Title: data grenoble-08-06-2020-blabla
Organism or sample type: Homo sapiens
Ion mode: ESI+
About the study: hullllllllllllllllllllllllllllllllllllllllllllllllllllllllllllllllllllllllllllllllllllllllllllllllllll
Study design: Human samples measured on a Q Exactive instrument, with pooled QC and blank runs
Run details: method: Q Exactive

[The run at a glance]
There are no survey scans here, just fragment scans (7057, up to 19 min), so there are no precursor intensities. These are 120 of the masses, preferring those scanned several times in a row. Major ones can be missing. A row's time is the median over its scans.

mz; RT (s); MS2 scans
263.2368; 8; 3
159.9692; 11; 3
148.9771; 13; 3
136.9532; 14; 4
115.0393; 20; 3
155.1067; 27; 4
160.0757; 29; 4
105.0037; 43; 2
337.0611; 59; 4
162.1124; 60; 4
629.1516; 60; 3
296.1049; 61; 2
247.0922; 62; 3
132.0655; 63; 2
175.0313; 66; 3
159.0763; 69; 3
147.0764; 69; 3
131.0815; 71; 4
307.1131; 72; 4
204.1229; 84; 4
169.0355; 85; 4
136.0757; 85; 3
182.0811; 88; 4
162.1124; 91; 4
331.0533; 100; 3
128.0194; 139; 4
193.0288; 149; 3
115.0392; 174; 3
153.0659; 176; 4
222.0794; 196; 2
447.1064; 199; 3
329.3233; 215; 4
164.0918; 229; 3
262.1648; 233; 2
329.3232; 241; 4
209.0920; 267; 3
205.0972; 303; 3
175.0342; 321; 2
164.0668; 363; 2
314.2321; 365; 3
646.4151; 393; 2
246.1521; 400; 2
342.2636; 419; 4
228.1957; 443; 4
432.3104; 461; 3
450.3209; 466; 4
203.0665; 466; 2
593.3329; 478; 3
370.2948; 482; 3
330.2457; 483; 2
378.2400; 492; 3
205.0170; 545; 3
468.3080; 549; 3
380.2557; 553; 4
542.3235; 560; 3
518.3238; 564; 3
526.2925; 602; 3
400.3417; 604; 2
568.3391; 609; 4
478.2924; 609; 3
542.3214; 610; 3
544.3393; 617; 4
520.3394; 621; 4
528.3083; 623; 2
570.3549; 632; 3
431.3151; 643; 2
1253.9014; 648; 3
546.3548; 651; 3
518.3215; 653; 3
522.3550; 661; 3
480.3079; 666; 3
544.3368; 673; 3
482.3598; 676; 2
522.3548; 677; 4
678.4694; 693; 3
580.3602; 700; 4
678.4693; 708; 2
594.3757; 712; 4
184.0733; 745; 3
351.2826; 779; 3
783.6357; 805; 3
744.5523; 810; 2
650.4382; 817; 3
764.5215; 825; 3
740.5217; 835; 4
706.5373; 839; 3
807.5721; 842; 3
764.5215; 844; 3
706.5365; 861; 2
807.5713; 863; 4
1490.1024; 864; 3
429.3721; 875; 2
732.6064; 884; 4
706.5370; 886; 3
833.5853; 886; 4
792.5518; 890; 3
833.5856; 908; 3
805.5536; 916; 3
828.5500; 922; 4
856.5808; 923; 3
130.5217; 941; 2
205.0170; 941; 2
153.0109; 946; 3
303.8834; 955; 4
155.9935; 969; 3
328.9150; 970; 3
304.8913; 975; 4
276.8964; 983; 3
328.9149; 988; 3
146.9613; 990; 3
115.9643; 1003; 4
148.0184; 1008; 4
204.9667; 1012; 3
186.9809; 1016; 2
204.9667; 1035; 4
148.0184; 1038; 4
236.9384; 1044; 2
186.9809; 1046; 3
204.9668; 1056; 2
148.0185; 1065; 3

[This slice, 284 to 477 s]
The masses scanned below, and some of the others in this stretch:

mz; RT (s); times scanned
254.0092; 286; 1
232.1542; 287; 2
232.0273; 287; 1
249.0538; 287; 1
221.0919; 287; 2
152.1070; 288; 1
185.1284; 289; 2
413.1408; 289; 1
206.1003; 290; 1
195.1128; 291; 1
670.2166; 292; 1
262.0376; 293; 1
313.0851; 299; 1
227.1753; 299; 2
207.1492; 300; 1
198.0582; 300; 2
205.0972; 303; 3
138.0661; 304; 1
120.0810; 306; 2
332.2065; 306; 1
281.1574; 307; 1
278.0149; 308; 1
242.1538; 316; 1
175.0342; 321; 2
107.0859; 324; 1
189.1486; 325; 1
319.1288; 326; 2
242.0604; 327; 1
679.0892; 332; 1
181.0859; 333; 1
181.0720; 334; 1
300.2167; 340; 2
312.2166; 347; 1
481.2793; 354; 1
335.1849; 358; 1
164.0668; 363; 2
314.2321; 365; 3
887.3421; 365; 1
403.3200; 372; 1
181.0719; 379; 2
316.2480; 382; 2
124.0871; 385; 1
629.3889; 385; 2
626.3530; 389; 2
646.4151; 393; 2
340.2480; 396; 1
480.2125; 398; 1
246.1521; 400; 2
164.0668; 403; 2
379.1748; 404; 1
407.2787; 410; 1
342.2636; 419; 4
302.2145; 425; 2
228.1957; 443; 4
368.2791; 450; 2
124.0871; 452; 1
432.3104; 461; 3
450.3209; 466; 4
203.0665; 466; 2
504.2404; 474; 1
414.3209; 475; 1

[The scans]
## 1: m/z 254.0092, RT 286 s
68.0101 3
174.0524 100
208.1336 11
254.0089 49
Likely Paracetamol sulfate, CC(=O)Nc1ccc(OS(=O)(=O)O)cc1 (C8H9NO5S, [M+Na]+). Estimated probability 0.84. Likely class: Organic sulfuric acids and derivatives.
Fragment ions: 174.0524 = C8H9NNaO2+ (SO3 lost) | 254.0089 = C8H9NNaO5S+ (precursor)
Possible structures for C8H9NO5S [M+Na]+ (probability): Paracetamol sulfate, CC(=O)Nc1ccc(OS(=O)(=O)O)cc1: 0.84 | something else: 0.16

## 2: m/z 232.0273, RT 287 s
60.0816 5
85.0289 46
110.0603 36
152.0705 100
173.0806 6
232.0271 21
Elutes with scan 1, and the two masses fit one molecule, C8H9NO5S, as [M+Na]+ there and [M+H]+ here. The ion is then C8H10NO5S+.
Fragment ions: 85.0289 = C4H5O2+ | 110.0603 = C6H8NO+ | 152.0705 = C8H10NO2+ (SO3 lost) | 232.0271 = C8H10NO5S+ (precursor)

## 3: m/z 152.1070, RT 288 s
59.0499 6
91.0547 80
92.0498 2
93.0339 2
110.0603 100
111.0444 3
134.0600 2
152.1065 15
Ion formula C9H14NO+; adduct and structure open. Estimated probability 1.00. Likely class: Benzene and substituted derivatives.
Fragment ions: 59.0499 = C3H7O+ (C6H7N lost) | 91.0547 = C7H7+ (C2H7NO lost) | 110.0603 = C6H8NO+ (C3H6 lost) | 152.1065 = C9H14NO+ (precursor)

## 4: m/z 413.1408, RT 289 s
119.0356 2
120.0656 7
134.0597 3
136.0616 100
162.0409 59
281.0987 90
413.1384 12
[M+H]+ of N6-Threonylcarbamoyladenosine (C15H20N6O8); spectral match. CC(O)C(NC(=O)Nc1ncnc2c1ncn2C1OC(CO)C(O)C1O)C(=O)O. Belongs to Nucleosides, nucleotides, and analogues / Purine nucleosides.
Fragment ions: 119.0356 = C5H3N4+ | 120.0656 = C4H10NO3+ (*NC(C(=O)O)C(C)O) | 281.0987 = C9H17N2O8+ | 413.1384 = C15H21N6O8+ (precursor)

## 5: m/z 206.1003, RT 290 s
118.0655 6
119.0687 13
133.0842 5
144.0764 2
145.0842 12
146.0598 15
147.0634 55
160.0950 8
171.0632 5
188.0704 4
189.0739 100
Likely magnesium adduct ion: MgC8H17NO2Na+. Estimated probability 0.74.

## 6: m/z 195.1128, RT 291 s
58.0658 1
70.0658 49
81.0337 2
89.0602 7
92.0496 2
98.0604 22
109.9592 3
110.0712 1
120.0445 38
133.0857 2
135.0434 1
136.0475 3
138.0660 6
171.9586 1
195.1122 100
Ion formula C10H15N2O2+; adduct and structure open. Estimated probability 0.94.
Fragment ions: 70.0658 = C4H8N+ | 98.0604 = C5H8NO+ (C5H7NO lost) | 120.0445 = C7H6NO+ (C3H9NO lost) | 195.1122 = C10H15N2O2+ (precursor)
Possible structures for C10H14N2O2 [M+H]+ (probability): O=C1C2CCCN2C(=O)C2CCCN12: 0.18 | 4-amino-N-(3-hydroxypropyl)benzamide, Nc1ccc(C(=O)NCCCO)cc1: 0.07 | 3-aminopropyl 4-aminobenzoate, NCCCOC(=O)c1ccc(N)cc1: 0.04 | something else: 0.71

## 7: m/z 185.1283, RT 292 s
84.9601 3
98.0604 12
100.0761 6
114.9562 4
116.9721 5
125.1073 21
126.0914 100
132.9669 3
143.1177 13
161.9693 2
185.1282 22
Ion formula C9H17N2O2+; adduct and structure open. Estimated probability 0.90.
Fragment ions: 98.0604 = C5H8NO+ (C4H9NO lost) | 100.0761 = C5H10NO+ (C4H7NO lost) | 125.1073 = C7H13N2+ (C2H4O2 lost) | 126.0914 = C7H12NO+ (C2H5NO lost) | 143.1177 = C7H15N2O+ (C2H2O lost) | 185.1282 = C9H17N2O2+ (precursor)

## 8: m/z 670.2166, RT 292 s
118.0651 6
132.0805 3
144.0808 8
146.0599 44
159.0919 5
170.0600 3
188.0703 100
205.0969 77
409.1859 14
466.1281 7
Level 4: C32H28FN9O7 | [M+H]+.
Fragment ions: 118.0651 = C8H8N+ | 144.0808 = C10H10N+ | 159.0919 = C10H11N2+

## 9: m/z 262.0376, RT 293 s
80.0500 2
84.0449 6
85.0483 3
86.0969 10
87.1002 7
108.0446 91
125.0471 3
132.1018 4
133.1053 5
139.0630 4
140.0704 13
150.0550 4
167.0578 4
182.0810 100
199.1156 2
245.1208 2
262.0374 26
Ion C9H12NO6S+, likely [M+H]+ of C9H11NO6S; structure open. Estimated probability 0.97. Likely class: Organic sulfuric acids and derivatives.
Fragment ions: 84.0449 = C4H6NO+ | 108.0446 = C6H6NO+ | 140.0704 = C7H10NO2+ | 150.0550 = C8H8NO2+ | 182.0810 = C9H12NO3+ (SO3 lost) | 262.0374 = C9H12NO6S+ (precursor)
Possible structures for C9H11NO6S [M+H]+ (probability): (4-acetamido-2-methoxyphenyl) hydrogen sulfate, COc1cc(NC(C)=O)ccc1OS(=O)(=O)O: 0.44 | COc1ccc(NC(C)=O)cc1OS(=O)(=O)O (in silico): 0.08 | something else: 0.48

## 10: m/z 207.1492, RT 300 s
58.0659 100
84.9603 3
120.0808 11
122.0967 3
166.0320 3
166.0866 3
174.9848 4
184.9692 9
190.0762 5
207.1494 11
[M+H]+ of C12H18N2O; best candidate, uncertain: Norlidocaine, CCNCC(=O)Nc1c(C)cccc1C. Estimated probability 0.60. Likely class: Carboxylic acids and derivatives.
Fragment ions: 58.0659 = C3H8N+ | 120.0808 = C8H10N+ (C4H9NO lost) | 207.1494 = C12H19N2O+ (precursor)
Possible structures for C12H18N2O [M+H]+ (probability): Norlidocaine, CCNCC(=O)Nc1c(C)cccc1C: 0.60 | something else: 0.40

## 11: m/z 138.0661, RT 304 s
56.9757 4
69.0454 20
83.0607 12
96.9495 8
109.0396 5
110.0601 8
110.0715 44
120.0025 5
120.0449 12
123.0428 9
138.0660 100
Ion formula C6H8N3O+; adduct and structure open. Estimated probability 0.99.
Fragment ions: 69.0454 = C3H5N2+ (C3H3NO lost) | 83.0607 = C4H7N2+ (C2HNO lost) | 109.0396 = C5H5N2O+ (CH3N lost) | 110.0715 = C5H8N3+ (CO lost) | 123.0428 = C5H5N3O+• | 138.0660 = C6H8N3O+ (precursor)

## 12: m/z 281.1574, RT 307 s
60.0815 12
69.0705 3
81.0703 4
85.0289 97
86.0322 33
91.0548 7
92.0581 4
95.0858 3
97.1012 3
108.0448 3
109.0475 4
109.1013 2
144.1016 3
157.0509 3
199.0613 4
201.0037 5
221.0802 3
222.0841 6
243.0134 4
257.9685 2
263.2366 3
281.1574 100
Ion formula C15H22NO4+; adduct and structure open. Estimated probability 0.97. Likely class: Fatty Acyls. What was isolated is the M+1 isotope of that ion.

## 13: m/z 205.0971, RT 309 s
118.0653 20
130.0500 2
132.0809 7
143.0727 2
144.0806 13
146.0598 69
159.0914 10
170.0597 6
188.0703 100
Ion formula C11H13N2O2+; adduct and structure open. Estimated probability 1.00. Likely class: Indoles and derivatives.
Fragment ions: 118.0653 = C8H8N+ (C3H5NO2 lost) | 132.0809 = C9H10N+ (C2H3NO2 lost) | 144.0806 = C10H10N+ (CH3NO2 lost) | 146.0598 = C9H8NO+ (C2H5NO lost) | 159.0914 = C10H11N2+ (CH2O2 lost) | 170.0597 = C11H8NO+ (H2O + NH3 lost) | 188.0703 = C11H10NO2+ (NH3 lost)

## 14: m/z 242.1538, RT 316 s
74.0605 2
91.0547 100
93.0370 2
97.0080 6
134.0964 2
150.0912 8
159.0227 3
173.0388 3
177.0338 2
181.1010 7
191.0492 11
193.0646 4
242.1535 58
Tentative formulas, best first: C16H20NO+ 0.89. If right, neutral C16H19NO, [M+H]+. If C16H20NO+: assigned ions: 181.1010 C14H13+, 150.0912 C9H12NO+, 91.0547 C7H7+. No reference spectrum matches.

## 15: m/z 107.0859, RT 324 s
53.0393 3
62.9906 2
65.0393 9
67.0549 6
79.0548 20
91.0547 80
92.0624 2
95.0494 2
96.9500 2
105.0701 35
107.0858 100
Ion formula C8H11+; adduct and structure open. Estimated probability 1.00.
Fragment ions: 65.0393 = C5H5+ (C3H6 lost) | 67.0549 = C5H7+ (C3H4 lost) | 79.0548 = C6H7+ (C2H4 lost) | 91.0547 = C7H7+ (CH4 lost) | 107.0858 = C8H11+ (precursor)
Possible structures for C8H12O [M+H-H2O]+ (probability): 2,5-dimethylcyclohexa-2,4-dien-1-ol, CC1=CC=C(C)C(O)C1: 0.07 | 1,5-dimethylcyclohexa-2,4-dien-1-ol, CC1=CC=CC(C)(O)C1: 0.06 | 1,4-dimethylcyclohexa-2,4-dien-1-ol, CC1=CCC(C)(O)C=C1: 0.05 | something else: 0.82

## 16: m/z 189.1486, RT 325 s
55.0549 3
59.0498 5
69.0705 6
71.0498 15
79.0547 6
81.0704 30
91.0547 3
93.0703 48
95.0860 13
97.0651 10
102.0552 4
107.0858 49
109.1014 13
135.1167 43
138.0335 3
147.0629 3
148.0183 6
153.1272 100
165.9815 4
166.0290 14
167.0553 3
Ion C10H21O3+, likely [M+H]+ of C10H20O3; structure open. Estimated probability 0.95.
Fragment ions: 59.0498 = C3H7O+ | 69.0705 = C5H9+ | 71.0498 = C4H7O+ | 79.0547 = C6H7+ | 81.0704 = C6H9+ | 93.0703 = C7H9+ | 95.0860 = C7H11+ | 97.0651 = C6H9O+ | 107.0858 = C8H11+ | 109.1014 = C8H13+ | 135.1167 = C10H15+ (3 H2O lost) | 153.1272 = C10H17O+ (2 H2O lost)
Possible structures for C10H20O3 [M+H]+ (probability): 10-Hydroxydecanoic acid, O=C(O)CCCCCCCCCO: 0.06 | 3-Hydroxydecanoic acid, CCCCCCCC(O)CC(=O)O: 0.05 | something else: 0.89

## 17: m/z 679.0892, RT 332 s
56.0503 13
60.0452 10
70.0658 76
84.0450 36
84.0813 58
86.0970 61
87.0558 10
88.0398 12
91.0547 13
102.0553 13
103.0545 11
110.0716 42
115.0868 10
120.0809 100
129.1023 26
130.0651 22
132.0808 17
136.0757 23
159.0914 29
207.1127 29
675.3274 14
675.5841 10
Fragments with one fitting formula: 136.0757 C8H10NO+, 132.0808 C9H10N+, 130.0651 C9H8N+, 129.1023 C6H13N2O+, 120.0809 C8H10N+, 115.0868 C5H11N2O+, 110.0716 C5H8N3+, 103.0545 C8H7+, 102.0553 C4H8NO2+, 91.0547 C7H7+, 88.0398 C3H6NO2+, 87.0558 C3H7N2O+, 86.0970 C5H12N+, 84.0813 C5H10N+, 84.0450 C4H6NO+, 70.0658 C4H8N+. No confident formula. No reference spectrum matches.

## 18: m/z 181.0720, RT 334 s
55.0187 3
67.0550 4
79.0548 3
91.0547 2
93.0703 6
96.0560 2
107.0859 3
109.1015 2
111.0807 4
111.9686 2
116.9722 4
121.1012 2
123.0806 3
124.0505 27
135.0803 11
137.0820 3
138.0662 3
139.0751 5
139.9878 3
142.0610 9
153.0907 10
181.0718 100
Ion C7H9N4O2+, likely [M+H]+ of C7H8N4O2; structure open. Estimated probability 0.95.
Fragment ions: 55.0187 = C3H3O+ | 67.0550 = C5H7+ | 96.0560 = C4H6N3+ (C3H3NO2 lost) | 124.0505 = C5H6N3O+ (C2H3NO lost) | 138.0662 = C6H8N3O+ (HNCO lost) | 139.0751 = C6H9N3O+• | 142.0610 = C5H8N3O2+ (C2HN lost) | 181.0718 = C7H9N4O2+ (precursor)
Possible structures for C7H8N4O2 [M+H]+ (probability): Theophylline, Cn1c(=O)c2[nH]cnc2n(C)c1=O: 0.28 | 1,9-dimethyl-7H-purine-6,8-dione, Cn1cnc2c([nH]c(=O)n2C)c1=O: 0.19 | Cn1c2ncnc-2c(O)n(C)c1=O: 0.13 | something else: 0.40

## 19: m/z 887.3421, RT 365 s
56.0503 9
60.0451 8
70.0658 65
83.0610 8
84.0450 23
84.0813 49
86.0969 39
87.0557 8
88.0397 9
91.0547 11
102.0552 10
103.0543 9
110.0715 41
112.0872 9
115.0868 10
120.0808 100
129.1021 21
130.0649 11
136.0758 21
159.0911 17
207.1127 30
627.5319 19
Fragments with one fitting formula: 136.0758 C8H10NO+, 130.0649 C9H8N+, 120.0808 C8H10N+, 115.0868 C5H11N2O+, 112.0872 C5H10N3+, 110.0715 C5H8N3+, 103.0543 C8H7+, 102.0552 C4H8NO2+, 91.0547 C7H7+, 88.0397 C3H6NO2+, 87.0557 C3H7N2O+, 86.0969 C5H12N+, 84.0813 C5H10N+, 84.0450 C4H6NO+, 83.0610 C4H7N2+, 70.0658 C4H8N+, 60.0451 C2H6NO+. No confident formula. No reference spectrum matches.

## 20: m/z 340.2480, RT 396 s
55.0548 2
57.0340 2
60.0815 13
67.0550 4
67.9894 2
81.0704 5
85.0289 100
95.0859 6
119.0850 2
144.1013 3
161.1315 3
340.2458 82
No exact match. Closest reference: CAR 12:0 ([M]+ 344.2795), shifted by -4.0313 (-H4). That gives C19H34NO4+. Reads as four fewer hydrogens (two more double bonds or rings). The scaffold is a hypothesis.
Fragment ions: 55.0548 = C4H7+ | 57.0340 = C3H5O+ | 60.0815 = C3H10N+ | 67.0550 = C5H7+ | 81.0704 = C6H9+ | 85.0289 = C4H5O2+ | 95.0859 = C7H11+ | 144.1013 = C7H14NO2+ | 340.2458 = C19H34NO4+ (precursor)

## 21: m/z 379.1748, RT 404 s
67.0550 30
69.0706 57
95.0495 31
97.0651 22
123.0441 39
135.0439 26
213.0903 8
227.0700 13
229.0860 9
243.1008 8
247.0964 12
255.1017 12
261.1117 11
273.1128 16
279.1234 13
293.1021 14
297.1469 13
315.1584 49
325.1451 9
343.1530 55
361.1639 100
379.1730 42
Ion C20H27O7+, likely [M+H]+ of C20H26O7; structure open. Estimated probability 0.93.
Fragment ions: 67.0550 = C5H7+ | 69.0706 = C5H9+ | 95.0495 = C6H7O+ | 97.0651 = C6H9O+ | 123.0441 = C7H7O2+ | 135.0439 = C8H7O2+ | 229.0860 = C14H13O3+ | 247.0964 = C14H15O4+ | 273.1128 = C16H17O4+ | 279.1234 = C15H19O5+ | 293.1021 = C15H17O6+ (C5H10O lost) | 325.1451 = C20H21O4+ (3 H2O lost) | 379.1730 = C20H27O7+ (precursor)

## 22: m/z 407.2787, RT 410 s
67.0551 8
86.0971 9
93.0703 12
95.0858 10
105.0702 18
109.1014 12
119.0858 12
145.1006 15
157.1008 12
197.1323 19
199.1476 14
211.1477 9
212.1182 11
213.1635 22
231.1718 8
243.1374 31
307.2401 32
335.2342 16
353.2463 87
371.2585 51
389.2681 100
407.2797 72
Likely 3-alpha-7-beta-12-keto, CC(CCC(=O)O)C1CCC2C3C(O)CC4CC(O)CCC4(C)C3CC(=O)C12C (C24H38O5, [M+H]+).

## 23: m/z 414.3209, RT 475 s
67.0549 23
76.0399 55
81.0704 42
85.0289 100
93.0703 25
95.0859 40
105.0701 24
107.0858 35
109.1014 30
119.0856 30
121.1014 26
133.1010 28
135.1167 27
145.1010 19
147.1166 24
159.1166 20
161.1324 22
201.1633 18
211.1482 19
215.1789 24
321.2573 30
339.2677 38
Level 3: CAR 16:1;O | C23H43NO5 | [M+H]+.
Fragment ions: 67.0549 = C5H7+ | 76.0399 = C2H6NO2+ | 81.0704 = C6H9+ | 85.0289 = C4H5O2+ | 93.0703 = C7H9+ | 95.0859 = C7H11+ | 105.0701 = C8H9+ | 107.0858 = C8H11+ | 109.1014 = C8H13+ | 119.0856 = C9H11+ | 121.1014 = C9H13+ | 133.1010 = C10H13+ | 135.1167 = C10H15+ | 145.1010 = C11H13+ | 147.1166 = C11H15+ | 159.1166 = C12H15+ | 161.1324 = C12H17+ | 211.1482 = C16H19+

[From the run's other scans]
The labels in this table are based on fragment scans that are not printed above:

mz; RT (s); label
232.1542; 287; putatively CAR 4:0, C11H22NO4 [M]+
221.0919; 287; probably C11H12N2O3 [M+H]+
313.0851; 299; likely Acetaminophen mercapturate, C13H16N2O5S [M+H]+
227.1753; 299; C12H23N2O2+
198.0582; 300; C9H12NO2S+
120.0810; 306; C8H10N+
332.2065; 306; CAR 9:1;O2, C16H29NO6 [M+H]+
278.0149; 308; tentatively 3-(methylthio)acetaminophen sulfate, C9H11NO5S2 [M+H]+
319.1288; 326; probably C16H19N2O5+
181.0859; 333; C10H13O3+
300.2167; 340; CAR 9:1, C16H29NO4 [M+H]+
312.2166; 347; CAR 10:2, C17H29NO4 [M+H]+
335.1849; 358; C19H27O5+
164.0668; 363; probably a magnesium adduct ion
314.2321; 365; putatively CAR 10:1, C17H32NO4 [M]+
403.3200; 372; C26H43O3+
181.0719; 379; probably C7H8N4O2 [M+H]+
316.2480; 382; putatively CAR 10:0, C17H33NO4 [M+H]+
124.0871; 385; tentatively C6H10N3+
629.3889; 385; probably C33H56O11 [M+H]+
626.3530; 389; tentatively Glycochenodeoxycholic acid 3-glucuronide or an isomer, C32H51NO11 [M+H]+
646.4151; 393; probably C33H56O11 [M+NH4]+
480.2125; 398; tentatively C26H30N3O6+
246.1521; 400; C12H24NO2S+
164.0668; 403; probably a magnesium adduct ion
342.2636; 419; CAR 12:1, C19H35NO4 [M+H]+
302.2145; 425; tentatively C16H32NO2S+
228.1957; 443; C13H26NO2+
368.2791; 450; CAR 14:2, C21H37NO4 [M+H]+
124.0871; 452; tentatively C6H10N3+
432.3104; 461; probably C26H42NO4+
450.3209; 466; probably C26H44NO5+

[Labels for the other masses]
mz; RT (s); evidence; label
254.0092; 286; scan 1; likely Paracetamol sulfate, C8H9NO5S [M+Na]+
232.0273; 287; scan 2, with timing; probably [M+H]+ of the molecule that gives 254.0092 (likely Paracetamol sulfate)
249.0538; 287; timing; probably [M+NH4]+ of the molecule that gives 254.0092 (likely Paracetamol sulfate)
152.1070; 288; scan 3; C9H14NO+
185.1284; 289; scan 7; C9H17N2O2+
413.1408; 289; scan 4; putatively N6-Threonylcarbamoyladenosine, C15H20N6O8 [M+H]+
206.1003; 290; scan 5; probably a magnesium adduct ion
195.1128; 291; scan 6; C10H15N2O2+
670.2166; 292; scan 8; probably C32H28FN9O7 [M+H]+
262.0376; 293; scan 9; probably C9H11NO6S [M+H]+
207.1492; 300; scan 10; tentatively Norlidocaine, C12H18N2O [M+H]+
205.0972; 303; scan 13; C11H13N2O2+
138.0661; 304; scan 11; C6H8N3O+
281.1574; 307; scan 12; perhaps an isotope peak of C15H22NO4+
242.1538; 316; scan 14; unknown
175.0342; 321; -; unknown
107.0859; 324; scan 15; C8H11+
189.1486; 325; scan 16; probably C10H20O3 [M+H]+
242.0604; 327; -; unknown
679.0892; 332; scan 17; unknown
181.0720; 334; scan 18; probably C7H8N4O2 [M+H]+
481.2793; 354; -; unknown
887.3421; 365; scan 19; unknown
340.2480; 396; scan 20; C19H34NO4+
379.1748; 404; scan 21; probably C20H26O7 [M+H]+
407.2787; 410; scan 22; likely 3-alpha-7-beta-12-keto, C24H38O5 [M+H]+
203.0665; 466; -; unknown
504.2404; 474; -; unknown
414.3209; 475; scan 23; CAR 16:1;O, C23H43NO5 [M+H]+

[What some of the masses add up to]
- At 286 s, 3 masses probably come from one molecule, likely Paracetamol sulfate (C8H9NO5S): 254.0092 [M+Na]+, 232.0273 [M+H]+ and 249.0538 [M+NH4]+.